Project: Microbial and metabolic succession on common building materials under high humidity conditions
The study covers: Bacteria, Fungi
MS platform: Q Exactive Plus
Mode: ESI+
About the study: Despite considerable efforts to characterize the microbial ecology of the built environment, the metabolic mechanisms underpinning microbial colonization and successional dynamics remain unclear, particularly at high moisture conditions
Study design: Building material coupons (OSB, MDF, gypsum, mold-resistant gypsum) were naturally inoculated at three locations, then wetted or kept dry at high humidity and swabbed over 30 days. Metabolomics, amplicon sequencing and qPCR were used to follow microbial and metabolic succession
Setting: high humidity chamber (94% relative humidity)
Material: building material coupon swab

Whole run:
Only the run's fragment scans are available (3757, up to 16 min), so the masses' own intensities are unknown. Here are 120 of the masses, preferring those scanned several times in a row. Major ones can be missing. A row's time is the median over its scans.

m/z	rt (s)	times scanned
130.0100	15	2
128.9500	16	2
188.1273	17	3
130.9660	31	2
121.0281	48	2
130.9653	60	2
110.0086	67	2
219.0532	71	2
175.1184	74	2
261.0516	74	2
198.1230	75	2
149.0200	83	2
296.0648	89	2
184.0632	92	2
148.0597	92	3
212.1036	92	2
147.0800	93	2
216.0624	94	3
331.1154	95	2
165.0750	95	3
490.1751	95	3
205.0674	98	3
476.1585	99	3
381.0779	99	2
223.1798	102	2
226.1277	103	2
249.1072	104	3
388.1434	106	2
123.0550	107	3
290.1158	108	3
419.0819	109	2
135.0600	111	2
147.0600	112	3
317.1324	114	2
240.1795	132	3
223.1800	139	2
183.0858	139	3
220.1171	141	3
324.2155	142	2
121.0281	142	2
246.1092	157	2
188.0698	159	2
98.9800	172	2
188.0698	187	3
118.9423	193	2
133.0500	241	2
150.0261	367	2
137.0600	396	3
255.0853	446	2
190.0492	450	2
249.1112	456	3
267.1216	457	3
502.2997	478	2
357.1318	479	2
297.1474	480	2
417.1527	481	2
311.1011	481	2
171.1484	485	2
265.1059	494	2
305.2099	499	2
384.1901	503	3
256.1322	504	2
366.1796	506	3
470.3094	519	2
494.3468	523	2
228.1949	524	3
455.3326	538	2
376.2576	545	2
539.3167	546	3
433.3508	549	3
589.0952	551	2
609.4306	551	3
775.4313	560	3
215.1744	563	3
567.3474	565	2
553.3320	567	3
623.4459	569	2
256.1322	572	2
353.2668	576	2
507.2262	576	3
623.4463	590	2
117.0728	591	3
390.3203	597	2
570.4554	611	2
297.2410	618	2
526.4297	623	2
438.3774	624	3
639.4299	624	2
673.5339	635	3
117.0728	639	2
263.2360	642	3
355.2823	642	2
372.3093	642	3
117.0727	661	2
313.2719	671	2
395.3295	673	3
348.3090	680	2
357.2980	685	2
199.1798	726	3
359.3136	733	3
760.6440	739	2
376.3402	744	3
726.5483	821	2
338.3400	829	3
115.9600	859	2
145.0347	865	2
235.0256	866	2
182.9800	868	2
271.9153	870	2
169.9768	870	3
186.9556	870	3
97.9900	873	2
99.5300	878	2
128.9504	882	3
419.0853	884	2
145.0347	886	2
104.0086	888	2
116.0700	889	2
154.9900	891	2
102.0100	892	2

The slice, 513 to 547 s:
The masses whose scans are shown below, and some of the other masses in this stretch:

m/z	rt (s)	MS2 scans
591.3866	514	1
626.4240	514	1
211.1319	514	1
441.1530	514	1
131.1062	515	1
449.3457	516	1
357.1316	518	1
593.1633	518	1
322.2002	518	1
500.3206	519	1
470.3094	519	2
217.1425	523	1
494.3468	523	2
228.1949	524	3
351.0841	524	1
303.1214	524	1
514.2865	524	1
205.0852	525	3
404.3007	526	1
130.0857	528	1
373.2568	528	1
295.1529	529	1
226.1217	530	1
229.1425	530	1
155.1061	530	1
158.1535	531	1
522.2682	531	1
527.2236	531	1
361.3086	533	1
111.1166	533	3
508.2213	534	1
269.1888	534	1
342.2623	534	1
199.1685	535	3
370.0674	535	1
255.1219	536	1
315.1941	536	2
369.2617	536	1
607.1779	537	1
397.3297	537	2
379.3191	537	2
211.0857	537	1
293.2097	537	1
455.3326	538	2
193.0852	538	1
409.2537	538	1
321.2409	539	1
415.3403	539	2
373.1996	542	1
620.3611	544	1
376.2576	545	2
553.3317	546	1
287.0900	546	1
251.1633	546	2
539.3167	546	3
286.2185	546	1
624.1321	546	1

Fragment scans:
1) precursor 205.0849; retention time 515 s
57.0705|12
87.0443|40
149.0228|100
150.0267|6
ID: Ion formula C12H13O3+; adduct and structure open. Estimated probability 1.00.
Peak assignments: 57.0705 = C4H9+ | 87.0443 = C4H7O2+ | 149.0228 = C8H5O3+ (loss of C4H8)

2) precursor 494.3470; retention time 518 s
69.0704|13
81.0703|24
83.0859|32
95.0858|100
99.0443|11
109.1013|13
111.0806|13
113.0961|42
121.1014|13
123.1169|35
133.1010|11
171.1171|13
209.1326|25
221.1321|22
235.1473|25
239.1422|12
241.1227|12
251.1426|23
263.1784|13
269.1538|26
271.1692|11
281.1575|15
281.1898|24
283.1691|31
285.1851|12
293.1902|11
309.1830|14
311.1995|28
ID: Likely formula C28H44O6 ([M+NH4]+, ion C28H48NO6+). Estimated probability 0.95.
Peak assignments: 69.0704 = C5H9+ | 81.0703 = C6H9+ | 83.0859 = C6H11+ | 95.0858 = C7H11+ | 99.0443 = C5H7O2+ | 109.1013 = C8H13+ | 111.0806 = C7H11O+ | 113.0961 = C7H13O+ | 121.1014 = C9H13+ | 123.1169 = C9H15+ | 133.1010 = C10H13+ | 171.1171 = C13H15+ | 209.1326 = C16H17+ | 221.1321 = C17H17+ | 235.1473 = C18H19+ | 239.1422 = C17H19O+ | 241.1227 = C16H17O2+ | 251.1426 = C18H19O+ | 263.1784 = C20H23+ | 269.1538 = C18H21O2+ | 271.1692 = C18H23O2+

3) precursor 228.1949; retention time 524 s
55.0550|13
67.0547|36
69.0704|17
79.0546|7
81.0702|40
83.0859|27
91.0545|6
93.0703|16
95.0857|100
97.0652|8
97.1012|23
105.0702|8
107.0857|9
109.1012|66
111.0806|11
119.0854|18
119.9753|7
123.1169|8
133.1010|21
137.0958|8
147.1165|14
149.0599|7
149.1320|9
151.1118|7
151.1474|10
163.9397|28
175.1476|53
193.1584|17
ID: Ion formula C13H26NO2+; adduct and structure open. Estimated probability 1.00.
Peak assignments: 55.0550 = C4H7+ | 67.0547 = C5H7+ | 69.0704 = C5H9+ | 79.0546 = C6H7+ | 81.0702 = C6H9+ | 83.0859 = C6H11+ | 91.0545 = C7H7+ | 93.0703 = C7H9+ | 95.0857 = C7H11+ | 97.0652 = C6H9O+ | 97.1012 = C7H13+ | 105.0702 = C8H9+ | 107.0857 = C8H11+ | 109.1012 = C8H13+ | 111.0806 = C7H11O+ | 119.0854 = C9H11+ | 123.1169 = C9H15+ | 133.1010 = C10H13+ | 147.1165 = C11H15+ | 149.1320 = C11H17+ | 151.1118 = C10H15O+ | 151.1474 = C11H19+ (loss of C2H7NO2) | 175.1476 = C13H19+ (loss of 2 H2O + NH3) | 193.1584 = C13H21O+ (loss of H2O + NH3)

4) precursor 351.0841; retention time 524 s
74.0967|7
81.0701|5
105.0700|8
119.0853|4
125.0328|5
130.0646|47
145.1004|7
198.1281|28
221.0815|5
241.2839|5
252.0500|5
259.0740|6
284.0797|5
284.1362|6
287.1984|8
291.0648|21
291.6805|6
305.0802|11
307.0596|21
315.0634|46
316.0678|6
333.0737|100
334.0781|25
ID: Mass differences fit H2O to 333.0737, 2 H2O to 315.0634, CH2O2 to 305.0802, C2H4O2 to 291.0648. Formula candidates: C12H19N2O8S+, score 0.51. The first would be C12H18N2O8S as [M+H]+. If C12H19N2O8S+: fragment formulas: 333.0737 C12H17N2O7S+, 315.0634 C12H15N2O6S+, 307.0596 C10H15N2O7S+, 305.0802 C11H17N2O6S+, 291.0648 C10H15N2O6S+, 284.0797 C9H18NO7S+, 259.0740 C10H15N2O4S+, 252.0500 C11H10NO6+, 145.1004 C11H13+, 130.0646 C9H8N+, 119.0853 C9H11+, 105.0700 C8H9+, 81.0701 C6H9+, 74.0967 C4H12N+.

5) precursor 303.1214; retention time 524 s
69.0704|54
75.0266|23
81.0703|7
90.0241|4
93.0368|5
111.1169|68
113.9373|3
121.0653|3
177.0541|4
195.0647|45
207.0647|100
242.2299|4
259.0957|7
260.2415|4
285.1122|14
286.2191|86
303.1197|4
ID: Ion formula C17H19O5+; adduct and structure open. Estimated probability 0.95. Likely class: Isocoumarans.
Peak assignments: 69.0704 = C5H9+ | 81.0703 = C6H9+ | 195.0647 = C10H11O4+ | 207.0647 = C11H11O4+ (loss of C6H8O) | 259.0957 = C15H15O4+ (loss of C2H4O) | 285.1122 = C17H17O4+ (loss of H2O) | 303.1197 = C17H19O5+ precursor

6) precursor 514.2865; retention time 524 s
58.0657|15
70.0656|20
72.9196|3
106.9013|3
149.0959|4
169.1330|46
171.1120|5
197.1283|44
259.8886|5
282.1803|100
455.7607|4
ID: Tentatively the lipid LPC 16:2 (C24H46NO7P, [M+Na]+). This ion alone may not settle the call. Estimated probability 0.53.
Peak assignments: 58.0657 = C3H8N+ | 70.0656 = C4H8N+

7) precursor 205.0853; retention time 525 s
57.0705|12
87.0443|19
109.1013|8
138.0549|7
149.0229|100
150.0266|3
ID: Ion formula C12H13O3+; adduct and structure open. Estimated probability 1.00.
Peak assignments: 57.0705 = C4H9+ | 87.0443 = C4H7O2+ | 149.0229 = C8H5O3+ (loss of C4H8)

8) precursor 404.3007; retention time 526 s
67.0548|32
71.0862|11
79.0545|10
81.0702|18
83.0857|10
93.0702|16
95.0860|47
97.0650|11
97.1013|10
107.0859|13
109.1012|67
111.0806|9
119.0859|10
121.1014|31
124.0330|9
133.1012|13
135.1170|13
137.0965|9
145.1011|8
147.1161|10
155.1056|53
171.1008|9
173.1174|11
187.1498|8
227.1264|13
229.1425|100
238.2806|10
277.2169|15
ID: Likely formula C21H38O6 ([M+NH4]+, ion C21H42NO6+). Estimated probability 0.93.
Peak assignments: 67.0548 = C5H7+ | 71.0862 = C5H11+ | 79.0545 = C6H7+ | 81.0702 = C6H9+ | 83.0857 = C6H11+ | 93.0702 = C7H9+ | 95.0860 = C7H11+ | 97.0650 = C6H9O+ | 97.1013 = C7H13+ | 107.0859 = C8H11+ | 109.1012 = C8H13+ | 111.0806 = C7H11O+ | 119.0859 = C9H11+ | 121.1014 = C9H13+ | 133.1012 = C10H13+ | 135.1170 = C10H15+ | 137.0965 = C9H13O+ | 145.1011 = C11H13+ | 147.1161 = C11H15+ | 155.1056 = C9H15O2+ | 171.1008 = C9H15O3+ | 173.1174 = C9H17O3+ | 229.1425 = C12H21O4+ | 277.2169 = C18H29O2+

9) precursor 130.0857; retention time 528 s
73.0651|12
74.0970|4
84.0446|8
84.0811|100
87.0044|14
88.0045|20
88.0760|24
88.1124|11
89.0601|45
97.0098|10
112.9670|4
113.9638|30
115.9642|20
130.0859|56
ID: Ion formula C6H12NO2+; adduct and structure open. Estimated probability 1.00.
Peak assignments: 73.0651 = C4H9O+ (loss of C2H3NO) | 74.0970 = C4H12N+ (loss of C2O2) | 84.0446 = C4H6NO+ (loss of C2H6O) | 84.0811 = C5H10N+ (loss of CH2O2) | 88.0760 = C4H10NO+ (loss of C2H2O) | 89.0601 = C4H9O2+ (loss of C2H3N) | 130.0859 = C6H12NO2+ precursor

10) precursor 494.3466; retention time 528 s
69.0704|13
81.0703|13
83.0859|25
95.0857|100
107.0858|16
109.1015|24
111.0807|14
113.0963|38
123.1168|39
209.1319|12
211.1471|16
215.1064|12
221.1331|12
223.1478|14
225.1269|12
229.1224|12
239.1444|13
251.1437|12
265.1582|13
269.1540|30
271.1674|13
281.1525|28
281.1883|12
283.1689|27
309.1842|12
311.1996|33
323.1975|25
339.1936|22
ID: Likely formula C28H44O6 ([M+NH4]+, ion C28H48NO6+). Estimated probability 0.94.
Peak assignments: 69.0704 = C5H9+ | 81.0703 = C6H9+ | 83.0859 = C6H11+ | 95.0857 = C7H11+ | 107.0858 = C8H11+ | 109.1015 = C8H13+ | 111.0807 = C7H11O+ | 113.0963 = C7H13O+ | 123.1168 = C9H15+ | 209.1319 = C16H17+ | 211.1471 = C16H19+ | 215.1064 = C14H15O2+ | 221.1331 = C17H17+ | 223.1478 = C17H19+ | 225.1269 = C16H17O+ | 229.1224 = C15H17O2+ | 251.1437 = C18H19O+ | 265.1582 = C19H21O+ | 269.1540 = C18H21O2+ | 271.1674 = C18H23O2+

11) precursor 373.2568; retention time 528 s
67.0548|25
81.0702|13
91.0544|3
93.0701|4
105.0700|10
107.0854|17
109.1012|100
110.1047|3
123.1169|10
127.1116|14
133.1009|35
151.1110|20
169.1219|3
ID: Ion formula C20H37O6+; adduct and structure open. Estimated probability 1.00.
Candidates, with the chance of each: verbalactone, CCCCCC1CC(O)CC(=O)OC(CCCCC)CC(O)CC(=O)O1 as [M+H]+ (9%) | 4-Hydroxy-10-methyl-2-oxecanone, CC1CCCCCC(O)CC(=O)O1 as [2M+H]+ (4%) | 4-hydroxy-6-(3-methylbutyl)oxan-2-one, CC(C)CCC1CC(O)CC(=O)O1 as [2M+H]+ (4%) | 4-hydroxy-6-pentyloxan-2-one, CCCCCC1CC(O)CC(=O)O1 as [2M+H]+ (3%) | other (80%)
Peak assignments: 67.0548 = C5H7+ | 81.0702 = C6H9+ | 93.0701 = C7H9+ | 105.0700 = C8H9+ | 107.0854 = C8H11+ | 109.1012 = C8H13+ | 123.1169 = C9H15+ | 127.1116 = C8H15O+ | 133.1009 = C10H13+ | 151.1110 = C10H15O+

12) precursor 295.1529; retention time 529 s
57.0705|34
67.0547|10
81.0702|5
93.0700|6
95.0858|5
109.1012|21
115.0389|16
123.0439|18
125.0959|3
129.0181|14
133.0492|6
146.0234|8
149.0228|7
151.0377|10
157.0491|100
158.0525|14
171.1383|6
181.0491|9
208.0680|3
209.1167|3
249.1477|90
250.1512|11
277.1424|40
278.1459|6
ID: Likely formula C16H22O5 ([M+H]+, ion C16H23O5+). Estimated probability 0.92.
Candidates for C16H22O5 [M+H]+, with the chance of each: Cytosporone A, CCCCCCCC(=O)c1c(O)cc(O)cc1CC(=O)O (7%) | Cytosporone D, CCCCCCCC1OC(=O)Cc2cc(O)c(O)c(O)c21 (3%) | other (90%)
Peak assignments: 57.0705 = C4H9+ | 67.0547 = C5H7+ | 81.0702 = C6H9+ | 93.0700 = C7H9+ | 95.0858 = C7H11+ | 109.1012 = C8H13+ | 115.0389 = C5H7O3+ | 123.0439 = C7H7O2+ | 129.0181 = C5H5O4+ | 133.0492 = C5H9O4+ | 149.0228 = C8H5O3+ | 157.0491 = C7H9O4+ | 171.1383 = C10H19O2+ | 181.0491 = C9H9O4+ | 249.1477 = C15H21O3+ (loss of CH2O2) | 277.1424 = C16H21O4+ (loss of H2O)

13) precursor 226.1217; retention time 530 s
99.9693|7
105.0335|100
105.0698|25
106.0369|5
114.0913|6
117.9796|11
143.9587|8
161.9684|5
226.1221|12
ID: Ion formula C15H16NO+; adduct and structure open. Estimated probability 1.00. Likely class: Benzene and substituted derivatives.
Peak assignments: 105.0335 = C7H5O+ | 105.0698 = C8H9+ | 226.1221 = C15H16NO+ precursor

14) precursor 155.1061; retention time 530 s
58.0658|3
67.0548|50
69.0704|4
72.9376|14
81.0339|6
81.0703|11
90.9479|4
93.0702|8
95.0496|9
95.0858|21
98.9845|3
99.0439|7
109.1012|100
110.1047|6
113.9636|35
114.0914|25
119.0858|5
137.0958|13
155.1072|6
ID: Likely formula C9H14O2 ([M+H]+, ion C9H15O2+). Estimated probability 0.91.
Candidates for C9H14O2 [M+H]+, with the chance of each: 5-pent-1-enyloxolan-2-one, CCCC=CC1CCC(=O)O1 (14%) | other (86%)
Peak assignments: 67.0548 = C5H7+ (loss of C4H8O2) | 69.0704 = C5H9+ (loss of C4H6O2) | 81.0339 = C5H5O+ (loss of C4H10O) | 81.0703 = C6H9+ (loss of C3H6O2) | 93.0702 = C7H9+ (loss of C2H6O2) | 95.0496 = C6H7O+ (loss of C3H8O) | 95.0858 = C7H11+ (loss of C2H4O2) | 99.0439 = C5H7O2+ (loss of C4H8) | 109.1012 = C8H13+ (loss of CH2O2) | 119.0858 = C9H11+ (loss of 2 H2O) | 137.0958 = C9H13O+ (loss of H2O) | 155.1072 = C9H15O2+ precursor

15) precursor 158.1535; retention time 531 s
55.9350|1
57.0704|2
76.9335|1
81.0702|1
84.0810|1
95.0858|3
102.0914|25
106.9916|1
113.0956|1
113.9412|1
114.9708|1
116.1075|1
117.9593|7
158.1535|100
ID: Likely formula C9H19NO ([M+H]+, ion C9H20NO+). Estimated probability 0.95.
Peak assignments: 57.0704 = C4H9+ | 95.0858 = C7H11+ | 102.0914 = C5H12NO+ (loss of C4H8) | 158.1535 = C9H20NO+ precursor

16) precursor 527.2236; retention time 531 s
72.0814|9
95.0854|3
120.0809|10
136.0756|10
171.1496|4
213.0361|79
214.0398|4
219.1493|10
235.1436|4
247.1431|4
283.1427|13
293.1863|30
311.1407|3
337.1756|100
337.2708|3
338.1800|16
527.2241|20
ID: Likely formula C27H36O9 ([M+Na]+, ion C27H36NaO9+). Estimated probability 0.92.
Peak assignments: 213.0361 = C7H10NaO6+ | 293.1863 = C19H26NaO+ | 337.1756 = C20H26NaO3+ | 527.2241 = C27H36NaO9+ precursor

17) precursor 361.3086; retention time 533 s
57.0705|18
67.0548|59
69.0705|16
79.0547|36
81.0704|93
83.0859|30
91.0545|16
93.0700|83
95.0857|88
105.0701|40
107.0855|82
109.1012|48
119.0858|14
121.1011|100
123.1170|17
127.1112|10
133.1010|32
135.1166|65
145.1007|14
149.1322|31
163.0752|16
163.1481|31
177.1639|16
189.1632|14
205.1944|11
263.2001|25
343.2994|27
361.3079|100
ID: Ion formula C24H41O2+; adduct and structure open. Estimated probability 1.00.
Peak assignments: 57.0705 = C4H9+ | 67.0548 = C5H7+ | 69.0705 = C5H9+ | 79.0547 = C6H7+ | 81.0704 = C6H9+ | 83.0859 = C6H11+ | 91.0545 = C7H7+ | 93.0700 = C7H9+ | 95.0857 = C7H11+ | 105.0701 = C8H9+ | 107.0855 = C8H11+ | 109.1012 = C8H13+ | 119.0858 = C9H11+ | 121.1011 = C9H13+ | 123.1170 = C9H15+ | 127.1112 = C8H15O+ | 133.1010 = C10H13+ | 135.1166 = C10H15+ | 145.1007 = C11H13+ | 149.1322 = C11H17+ | 163.0752 = C10H11O2+ | 163.1481 = C12H19+ | 177.1639 = C13H21+ | 189.1632 = C14H21+ | 205.1944 = C15H25+ | 263.2001 = C17H27O2+ (loss of C7H14) | 343.2994 = C24H39O+ (loss of H2O) | 361.3079 = C24H41O2+ precursor

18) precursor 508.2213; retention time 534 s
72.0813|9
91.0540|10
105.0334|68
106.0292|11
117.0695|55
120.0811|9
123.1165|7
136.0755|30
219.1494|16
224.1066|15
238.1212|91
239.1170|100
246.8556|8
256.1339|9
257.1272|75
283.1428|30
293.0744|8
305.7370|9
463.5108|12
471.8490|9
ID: Likely formula C31H29N3O4 ([M+H]+, ion C31H30N3O4+). Estimated probability 0.87. Likely class: Carboxylic acids and derivatives.
Candidates for C31H29N3O4 [M+H]+, with the chance of each: O=C(NC(COC(=O)C(Cc1ccccc1)NC(=O)c1cccnc1)Cc1ccccc1)c1ccccc1 (23%) | O=C(NC(COC(=O)C(Cc1ccccc1)NC(=O)c1ccccc1)Cc1ccccc1)c1cccnc1 (in silico) (6%) | O=C(NC(COC(=O)C(Cc1ccccc1)NC(=O)c1ccncc1)Cc1ccccc1)c1ccccc1 (4%) | other (67%)
Peak assignments: 72.0813 = C4H10N+ | 91.0540 = C7H7+ | 105.0334 = C7H5O+ | 106.0292 = C6H4NO+ | 117.0695 = C9H9+ | 120.0811 = C8H10N+ | 123.1165 = C9H15+ | 136.0755 = C8H10NO+ | 219.1494 = C13H19N2O+ | 224.1066 = C15H14NO+ | 238.1212 = C16H16NO+ | 239.1170 = C15H15N2O+ | 256.1339 = C16H18NO2+ | 257.1272 = C15H17N2O2+ | 283.1428 = C17H19N2O2+

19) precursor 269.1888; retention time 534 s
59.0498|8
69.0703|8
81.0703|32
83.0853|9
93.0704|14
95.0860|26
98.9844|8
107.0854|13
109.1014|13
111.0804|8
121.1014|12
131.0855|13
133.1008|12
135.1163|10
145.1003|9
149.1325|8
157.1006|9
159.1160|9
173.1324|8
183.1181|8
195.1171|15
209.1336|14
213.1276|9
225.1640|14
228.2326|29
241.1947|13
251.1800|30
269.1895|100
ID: Ion formula C19H25O+; adduct and structure open. Estimated probability 0.99.
Peak assignments: 59.0498 = C3H7O+ | 69.0703 = C5H9+ | 81.0703 = C6H9+ | 83.0853 = C6H11+ | 93.0704 = C7H9+ | 95.0860 = C7H11+ | 107.0854 = C8H11+ | 109.1014 = C8H13+ | 111.0804 = C7H11O+ | 121.1014 = C9H13+ | 131.0855 = C10H11+ | 133.1008 = C10H13+ | 135.1163 = C10H15+ | 145.1003 = C11H13+ | 149.1325 = C11H17+ | 157.1006 = C12H13+ | 159.1160 = C12H15+ | 173.1324 = C13H17+ (loss of C6H8O) | 195.1171 = C15H15+ (loss of C4H10O) | 213.1276 = C15H17O+ (loss of C4H8) | 225.1640 = C17H21+ (loss of C2H4O) | 241.1947 = C18H25+ (loss of CO) | 251.1800 = C19H23+ (loss of H2O) | 269.1895 = C19H25O+ precursor

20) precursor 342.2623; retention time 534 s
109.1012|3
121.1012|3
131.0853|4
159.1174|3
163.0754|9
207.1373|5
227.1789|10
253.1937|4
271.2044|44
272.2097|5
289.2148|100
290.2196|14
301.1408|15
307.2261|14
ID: Likely formula C19H32O4 ([M+NH4]+, ion C19H36NO4+). Estimated probability 0.96.
Candidates for C19H32O4 [M+NH4]+, with the chance of each: CCCCC(O)C=CC1CCC(=O)C1CCCCCCC(=O)O (15%) | CCCCCC(O)C=CC1C(O)CC2CC(CCC(=O)O)CC21 (6%) | other (79%)
Peak assignments: 163.0754 = C10H11O2+ | 227.1789 = C17H23+ | 271.2044 = C19H27O+ | 289.2148 = C19H29O2+ (loss of 2 H2O + NH3) | 307.2261 = C19H31O3+ (loss of H2O + NH3)

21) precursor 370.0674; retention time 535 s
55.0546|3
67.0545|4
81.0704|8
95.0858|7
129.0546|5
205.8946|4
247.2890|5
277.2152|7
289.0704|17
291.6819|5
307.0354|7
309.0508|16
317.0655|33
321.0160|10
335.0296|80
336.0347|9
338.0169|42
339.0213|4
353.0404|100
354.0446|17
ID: Ion formula C16H17ClNO7+; adduct and structure open. Estimated probability 1.00.
Peak assignments: 67.0545 = C5H7+ | 81.0704 = C6H9+ | 95.0858 = C7H11+ | 129.0546 = C6H9O3+ | 289.0704 = C15H13O6+ (loss of CH4ClNO) | 307.0354 = C15H12ClO5+ (loss of CH5NO2) | 309.0508 = C15H14ClO5+ (loss of CH3NO2) | 317.0655 = C13H16ClNO6+• | 321.0160 = C15H10ClO6+ | 335.0296 = C16H12ClO6+ (loss of H2O + NH3) | 338.0169 = C15H11ClO7+• | 353.0404 = C16H14ClO7+ (loss of NH3)

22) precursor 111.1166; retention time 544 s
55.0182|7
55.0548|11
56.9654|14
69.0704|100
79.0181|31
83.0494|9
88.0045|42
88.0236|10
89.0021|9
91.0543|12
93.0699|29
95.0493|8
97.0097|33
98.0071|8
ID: Ion formula C8H15+; adduct and structure open.

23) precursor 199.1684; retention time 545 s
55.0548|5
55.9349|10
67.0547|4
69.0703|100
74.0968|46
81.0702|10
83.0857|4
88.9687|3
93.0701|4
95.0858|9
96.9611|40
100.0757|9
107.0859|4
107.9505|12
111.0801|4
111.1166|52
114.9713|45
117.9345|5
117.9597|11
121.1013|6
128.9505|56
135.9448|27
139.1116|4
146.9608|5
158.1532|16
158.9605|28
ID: Likely formula C12H22O2 ([M+H]+, ion C12H23O2+). Much of the strong signal is not assigned to this ion.

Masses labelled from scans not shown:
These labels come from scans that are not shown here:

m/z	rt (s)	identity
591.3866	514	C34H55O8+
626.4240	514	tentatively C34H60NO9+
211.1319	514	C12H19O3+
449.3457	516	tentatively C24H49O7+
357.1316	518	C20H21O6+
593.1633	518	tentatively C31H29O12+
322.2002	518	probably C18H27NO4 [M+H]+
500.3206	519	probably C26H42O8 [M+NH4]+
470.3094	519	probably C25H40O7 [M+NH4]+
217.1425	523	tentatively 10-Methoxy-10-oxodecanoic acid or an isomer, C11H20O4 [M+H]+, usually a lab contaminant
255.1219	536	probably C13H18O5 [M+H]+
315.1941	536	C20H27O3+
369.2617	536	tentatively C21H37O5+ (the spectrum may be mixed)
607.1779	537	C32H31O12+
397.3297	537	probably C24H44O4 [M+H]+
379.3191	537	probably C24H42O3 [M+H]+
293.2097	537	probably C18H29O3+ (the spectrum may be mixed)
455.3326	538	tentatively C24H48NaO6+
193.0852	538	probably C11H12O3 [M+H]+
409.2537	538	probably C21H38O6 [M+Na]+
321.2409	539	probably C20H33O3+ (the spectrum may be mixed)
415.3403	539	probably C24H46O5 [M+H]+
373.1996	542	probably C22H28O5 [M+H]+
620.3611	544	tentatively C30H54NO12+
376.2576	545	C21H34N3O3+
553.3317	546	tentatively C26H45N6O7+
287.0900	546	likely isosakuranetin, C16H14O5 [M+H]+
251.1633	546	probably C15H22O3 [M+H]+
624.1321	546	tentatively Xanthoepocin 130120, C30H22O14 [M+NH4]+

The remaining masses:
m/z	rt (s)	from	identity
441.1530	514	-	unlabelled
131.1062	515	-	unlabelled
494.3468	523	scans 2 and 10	probably C28H44O6 [M+NH4]+
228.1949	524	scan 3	C13H26NO2+
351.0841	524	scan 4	unlabelled
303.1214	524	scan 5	C17H19O5+
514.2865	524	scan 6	tentatively LPC 16:2, C24H46NO7P [M+Na]+
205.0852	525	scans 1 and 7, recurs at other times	C12H13O3+ (perhaps background, or a peak's tail)
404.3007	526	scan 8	probably C21H38O6 [M+NH4]+
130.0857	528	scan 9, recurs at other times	C6H12NO2+ (perhaps background, or a peak's tail)
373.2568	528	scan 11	C20H37O6+
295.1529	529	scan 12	probably C16H22O5 [M+H]+
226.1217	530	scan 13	C15H16NO+
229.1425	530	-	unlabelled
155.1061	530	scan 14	probably C9H14O2 [M+H]+
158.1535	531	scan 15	probably C9H19NO [M+H]+
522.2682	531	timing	probably [M+NH4]+ of the molecule that gives 527.2236 (C27H36O9)
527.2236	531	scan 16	probably C27H36O9 [M+Na]+
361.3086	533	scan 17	C24H41O2+
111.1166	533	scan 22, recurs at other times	probably C8H15+ (perhaps background, or a peak's tail)
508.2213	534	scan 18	probably C31H29N3O4 [M+H]+
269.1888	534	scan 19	C19H25O+
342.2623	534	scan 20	probably C19H32O4 [M+NH4]+
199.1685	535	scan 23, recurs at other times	probably C12H22O2 [M+H]+ (the spectrum may be mixed) (perhaps background, or a peak's tail)
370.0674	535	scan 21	C16H17ClNO7+
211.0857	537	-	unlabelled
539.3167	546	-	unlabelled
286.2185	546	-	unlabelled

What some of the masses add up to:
- At 531 s, 2 masses probably come from one molecule, C27H36O9: 527.2236 [M+Na]+ and 522.2682 [M+NH4]+.